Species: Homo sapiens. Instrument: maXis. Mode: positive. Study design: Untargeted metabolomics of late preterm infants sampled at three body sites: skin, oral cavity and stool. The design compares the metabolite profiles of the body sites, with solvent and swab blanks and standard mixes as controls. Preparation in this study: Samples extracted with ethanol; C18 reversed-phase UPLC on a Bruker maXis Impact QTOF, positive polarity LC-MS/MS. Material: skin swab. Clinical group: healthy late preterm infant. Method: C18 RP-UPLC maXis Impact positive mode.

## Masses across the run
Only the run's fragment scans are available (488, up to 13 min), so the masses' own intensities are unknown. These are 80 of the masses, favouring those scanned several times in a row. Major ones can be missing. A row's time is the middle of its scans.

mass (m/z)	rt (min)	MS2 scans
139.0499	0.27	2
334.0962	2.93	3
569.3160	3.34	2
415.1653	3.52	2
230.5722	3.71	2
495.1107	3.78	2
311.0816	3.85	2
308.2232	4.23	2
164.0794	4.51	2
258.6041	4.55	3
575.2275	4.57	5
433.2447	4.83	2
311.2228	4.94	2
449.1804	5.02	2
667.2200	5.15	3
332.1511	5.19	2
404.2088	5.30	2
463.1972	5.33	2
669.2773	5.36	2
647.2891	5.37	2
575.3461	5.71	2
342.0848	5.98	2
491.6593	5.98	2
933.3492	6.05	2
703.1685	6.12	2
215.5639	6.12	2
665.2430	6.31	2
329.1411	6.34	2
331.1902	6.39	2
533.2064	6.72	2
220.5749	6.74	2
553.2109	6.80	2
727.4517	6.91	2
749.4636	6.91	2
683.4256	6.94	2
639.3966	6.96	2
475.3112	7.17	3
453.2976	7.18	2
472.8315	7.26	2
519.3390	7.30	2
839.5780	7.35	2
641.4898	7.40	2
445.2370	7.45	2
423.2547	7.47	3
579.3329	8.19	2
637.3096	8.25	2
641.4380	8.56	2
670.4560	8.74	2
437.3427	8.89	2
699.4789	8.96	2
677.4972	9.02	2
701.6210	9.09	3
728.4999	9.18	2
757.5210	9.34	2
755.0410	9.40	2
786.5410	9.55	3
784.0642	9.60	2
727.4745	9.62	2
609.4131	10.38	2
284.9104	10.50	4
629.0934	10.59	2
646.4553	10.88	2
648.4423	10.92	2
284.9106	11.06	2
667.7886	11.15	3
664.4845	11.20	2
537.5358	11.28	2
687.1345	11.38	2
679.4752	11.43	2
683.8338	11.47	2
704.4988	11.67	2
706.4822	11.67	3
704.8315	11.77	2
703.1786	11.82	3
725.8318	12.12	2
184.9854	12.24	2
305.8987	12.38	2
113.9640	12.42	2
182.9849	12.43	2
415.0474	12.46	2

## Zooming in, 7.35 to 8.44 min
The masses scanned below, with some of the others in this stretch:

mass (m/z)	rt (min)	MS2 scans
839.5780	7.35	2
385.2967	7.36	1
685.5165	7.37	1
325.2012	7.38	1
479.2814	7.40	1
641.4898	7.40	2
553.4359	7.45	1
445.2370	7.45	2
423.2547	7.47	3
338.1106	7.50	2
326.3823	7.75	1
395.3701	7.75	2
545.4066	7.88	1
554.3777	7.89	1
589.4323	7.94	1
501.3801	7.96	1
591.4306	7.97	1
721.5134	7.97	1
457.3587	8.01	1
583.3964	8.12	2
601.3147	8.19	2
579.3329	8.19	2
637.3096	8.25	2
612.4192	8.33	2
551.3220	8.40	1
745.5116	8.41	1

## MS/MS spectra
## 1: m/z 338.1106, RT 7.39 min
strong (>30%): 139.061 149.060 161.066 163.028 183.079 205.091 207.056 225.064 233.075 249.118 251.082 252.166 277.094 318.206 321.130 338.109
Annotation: Ion formula probably C18H18NaO5+. The selected precursor is its M+1 isotope peak.

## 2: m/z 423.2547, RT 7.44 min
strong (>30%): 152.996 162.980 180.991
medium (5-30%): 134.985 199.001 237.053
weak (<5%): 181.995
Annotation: [M+H]+ of C20H39O7P; best candidate, uncertain: dibutyl 2-dibutoxyphosphorylbutanedioate, CCCCOC(=O)CC(C(=O)OCCCC)P(=O)(OCCCC)OCCCC. A better scan would help confirm this.
Possible structures for C20H39O7P [M+H]+ (probability):
- dibutyl 2-dibutoxyphosphorylbutanedioate, CCCCOC(=O)CC(C(=O)OCCCC)P(=O)(OCCCC)OCCCC: 0.52
- other: 0.48
Peak formulas, by exact mass:
- 237.053 = C8H14O6P+
- 180.991 = C4H6O6P+
- 162.980 = C4H4O5P+
- 152.996 = C3H6O5P+
- 134.985 = C3H4O4P+

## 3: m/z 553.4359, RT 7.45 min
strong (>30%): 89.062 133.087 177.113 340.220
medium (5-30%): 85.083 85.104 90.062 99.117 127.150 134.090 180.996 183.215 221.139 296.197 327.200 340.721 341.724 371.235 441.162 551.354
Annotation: C29H61O9+; most likely C29H60O9 as [M+H]+. No structure assigned. A better scan would help confirm this.
Possible structures for C29H60O9 [M+H]+ (probability):
- CCCCCCCCCCCCCOCCOCCOCCOCCOCCOCCOCCOCCO: 0.19
- other: 0.81
Peak formulas, by exact mass:
- 327.200 = C14H31O8+
- 221.139 = C10H21O5+
- 177.113 = C8H17O4+
- 133.087 = C6H13O3+
- 127.150 = C9H19+
- 99.117 = C7H15+
- 89.062 = C4H9O2+

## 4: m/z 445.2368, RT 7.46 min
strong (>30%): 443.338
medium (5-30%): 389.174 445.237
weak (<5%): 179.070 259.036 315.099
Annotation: Comes out with scan 2, and together they fit one molecule, C20H39O7P, as [M+H]+ there and [M+Na]+ here. That would make the ion C20H39NaO7P+.

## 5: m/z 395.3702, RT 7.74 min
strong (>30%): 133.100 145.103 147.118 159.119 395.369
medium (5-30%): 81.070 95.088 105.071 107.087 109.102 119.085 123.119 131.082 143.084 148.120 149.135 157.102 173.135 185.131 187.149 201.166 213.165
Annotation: Ion formula probably C29H47+.
Possible structures (probability):
- Ikshusterol, CCC(CCC(C)C1CCC2C3C(O)C=C4CC(O)CCC4(C)C3CCC12C)C(C)C as [M+H-2H2O]+: 0.19
- Stigmast-4-ene-3,6-diol, CCC(CCC(C)C1CCC2C3CC(O)C4=CC(O)CCC4(C)C3CCC12C)C(C)C as [M+H-2H2O]+: 0.04
- CCC(CCC(C)C1CCC2C3C=CC4=CC=CCC4(C)C3CCC12C)C(C)C as [M+H]+: 0.04
- other: 0.73
Peak formulas, by exact mass:
- 395.369 = C29H47+ (precursor)
- 213.165 = C16H21+
- 201.166 = C15H21+
- 187.149 = C14H19+
- 185.131 = C14H17+
- 173.135 = C13H17+
- 159.119 = C12H15+
- 157.102 = C12H13+
- 147.118 = C11H15+
- 145.103 = C11H13+
- 143.084 = C11H11+
- 133.100 = C10H13+
- 123.119 = C9H15+
- 119.085 = C9H11+
- 109.102 = C8H13+
- 107.087 = C8H11+
- 105.071 = C8H9+
- 81.070 = C6H9+

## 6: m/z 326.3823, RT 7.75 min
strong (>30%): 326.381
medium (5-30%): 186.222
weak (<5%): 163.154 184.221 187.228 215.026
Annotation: Likely Didecyl-dimethylammonium, CCCCCCCCCC[N+](C)(C)CCCCCCCCCC or a close isomer (C22H48N, [M]+). A better scan would help confirm this.
Possible structures for C22H48N [M]+ (probability):
- Didecyl-dimethylammonium, CCCCCCCCCC[N+](C)(C)CCCCCCCCCC: 0.43
- other: 0.57
Peak formulas, by exact mass:
- 326.381 = C22H48N+ (precursor)
- 186.222 = C12H28N+

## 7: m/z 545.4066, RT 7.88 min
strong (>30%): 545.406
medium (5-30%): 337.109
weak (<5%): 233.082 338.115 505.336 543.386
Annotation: Ion formula probably C28H58NaO8+. This ion alone may not settle the call.

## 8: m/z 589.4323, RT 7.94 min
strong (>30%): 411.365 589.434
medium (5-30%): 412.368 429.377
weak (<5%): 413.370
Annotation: Ion formula probably C30H62NaO9+. This ion alone may not settle the call.
Peak formulas, by exact mass:
- 589.434 = C30H62NaO9+ (precursor)
- 429.377 = C29H49O2+

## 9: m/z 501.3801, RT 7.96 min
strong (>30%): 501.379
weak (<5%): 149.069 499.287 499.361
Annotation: Ion formula probably C26H54NaO7+. This ion alone may not settle the call.

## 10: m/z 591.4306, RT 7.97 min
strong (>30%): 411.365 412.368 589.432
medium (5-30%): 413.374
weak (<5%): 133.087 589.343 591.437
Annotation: C35H59O7+; most likely C35H58O7 as [M+H]+. No structure assigned. A better scan would help confirm this.
Possible structures for C35H58O7 [M+H]+ (probability):
- CCC(CCC(C)C1CCC2C3C(=O)C=C4CC(OC5OC(CO)C(O)C(O)C5O)CCC4(C)C3CCC12C)C(C)C: 0.38
- other: 0.62
Peak formulas, by exact mass:
- 411.365 = C29H47O+

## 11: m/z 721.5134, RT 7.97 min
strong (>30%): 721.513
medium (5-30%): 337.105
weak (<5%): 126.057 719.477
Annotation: Ion formula probably C36H74NaO12+. This ion alone may not settle the call.

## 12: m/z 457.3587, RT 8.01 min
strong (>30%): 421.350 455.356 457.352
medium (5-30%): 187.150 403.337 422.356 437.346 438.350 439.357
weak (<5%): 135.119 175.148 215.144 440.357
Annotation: Ion formula probably C30H47O3+. The selected precursor is its M+2 isotope peak.

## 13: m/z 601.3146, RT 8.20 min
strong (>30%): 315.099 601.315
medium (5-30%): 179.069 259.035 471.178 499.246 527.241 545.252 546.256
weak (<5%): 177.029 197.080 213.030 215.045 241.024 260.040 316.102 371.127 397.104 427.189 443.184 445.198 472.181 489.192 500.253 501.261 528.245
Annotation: C28H51NaO10P+; most likely C28H51O10P as [M+Na]+. No structure assigned. A better scan would help confirm this.
Peak formulas, by exact mass:
- 601.315 = C28H51NaO10P+ (precursor)
- 545.252 = C24H43NaO10P+
- 527.241 = C24H41NaO9P+
- 489.192 = C20H35NaO10P+
- 471.178 = C20H33NaO9P+
- 443.184 = C19H33NaO8P+
- 371.127 = C15H25NaO7P+
- 177.029 = C4H11NaO4P+

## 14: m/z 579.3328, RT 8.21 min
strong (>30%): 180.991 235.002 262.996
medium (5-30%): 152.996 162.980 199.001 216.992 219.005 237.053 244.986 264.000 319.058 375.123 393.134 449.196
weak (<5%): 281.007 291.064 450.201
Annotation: Appears at about the same time as scan 13, and the two masses fit one molecule, C28H51O10P, as [M+Na]+ there and [M+H]+ here. That would make the ion C28H52O10P+.
Possible structures for C28H51O10P [M+H]+ (probability):
- CCCCOC(=O)CC(C(=O)OCCCC)P(=O)(OCCCC)C(CC(=O)OCCCC)C(=O)OCCCC (in silico): 0.13
- other: 0.87
Peak formulas, by exact mass:
- 449.196 = C20H34O9P+
- 393.134 = C16H26O9P+
- 244.986 = C8H6O7P+
- 219.005 = C7H8O6P+
- 216.992 = C7H6O6P+
- 199.001 = C4H8O7P+
- 180.991 = C4H6O6P+
- 162.980 = C4H4O5P+
- 152.996 = C3H6O5P+

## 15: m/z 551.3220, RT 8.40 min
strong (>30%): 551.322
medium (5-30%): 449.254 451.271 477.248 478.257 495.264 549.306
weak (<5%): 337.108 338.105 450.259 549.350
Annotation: Ion formula probably C33H44FN2O4+. A better scan would help confirm this.
Possible structures for C33H43FN2O4 [M+H]+ (probability):
- Cc1nc2c(cc(C3CCC(C)(C)CC3)n2C)c(-c2cc(F)c3c(c2C)CCCO3)c1C(OC(C)(C)C)C(=O)O: 0.27
- other: 0.73
Peak formulas, by exact mass:
- 495.264 = C29H36FN2O4+
- 477.248 = C30H34FO4+
- 451.271 = C31H35N2O+
- 449.254 = C29H34FO3+

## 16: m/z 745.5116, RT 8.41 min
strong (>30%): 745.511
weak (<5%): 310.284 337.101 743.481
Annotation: Ion formula probably C38H74NaO12+. This ion alone may not settle the call.

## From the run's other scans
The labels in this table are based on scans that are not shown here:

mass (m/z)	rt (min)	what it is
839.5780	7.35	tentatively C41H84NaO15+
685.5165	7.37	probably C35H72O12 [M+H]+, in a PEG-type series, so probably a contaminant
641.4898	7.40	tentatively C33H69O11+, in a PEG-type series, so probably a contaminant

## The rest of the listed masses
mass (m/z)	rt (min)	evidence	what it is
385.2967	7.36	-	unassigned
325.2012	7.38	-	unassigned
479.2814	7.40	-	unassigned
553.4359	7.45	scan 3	probably C29H60O9 [M+H]+, in a PEG-type series, so probably a contaminant
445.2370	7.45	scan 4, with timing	probably [M+Na]+ of the molecule that gives 423.2547 (tentatively dibutyl 2-dibutoxyphosphorylbutanedioate), usually a lab contaminant
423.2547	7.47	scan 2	tentatively dibutyl 2-dibutoxyphosphorylbutanedioate, C20H39O7P [M+H]+, usually a lab contaminant
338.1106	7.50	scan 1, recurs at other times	perhaps an isotope peak of C18H18NaO5+ (perhaps background, or a peak's tail)
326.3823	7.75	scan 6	likely Didecyl-dimethylammonium or an isomer, C22H48N [M]+, usually a lab contaminant
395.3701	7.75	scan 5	tentatively C29H47+
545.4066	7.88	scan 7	tentatively C28H58NaO8+
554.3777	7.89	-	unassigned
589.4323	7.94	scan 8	tentatively C30H62NaO9+
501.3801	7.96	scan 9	tentatively C26H54NaO7+
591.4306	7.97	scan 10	probably C35H58O7 [M+H]+
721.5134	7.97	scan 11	tentatively C36H74NaO12+
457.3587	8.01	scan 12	perhaps an isotope peak of C30H47O3+
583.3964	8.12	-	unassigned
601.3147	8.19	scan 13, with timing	probably [M+Na]+ of the molecule that gives 579.3329 (C28H51O10P)
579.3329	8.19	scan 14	probably C28H51O10P [M+H]+
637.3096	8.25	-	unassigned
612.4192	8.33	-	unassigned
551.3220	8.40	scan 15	tentatively C33H44FN2O4+
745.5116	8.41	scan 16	tentatively C38H74NaO12+

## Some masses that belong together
- At 7.47 min, 2 masses probably come from one molecule, tentatively dibutyl 2-dibutoxyphosphorylbutanedioate (C20H39O7P), usually a lab contaminant: 423.2547 [M+H]+ and 445.2370 [M+Na]+.
- At 8.19 min, 2 masses probably come from one molecule, C28H51O10P: 579.3329 [M+H]+ and 601.3147 [M+Na]+.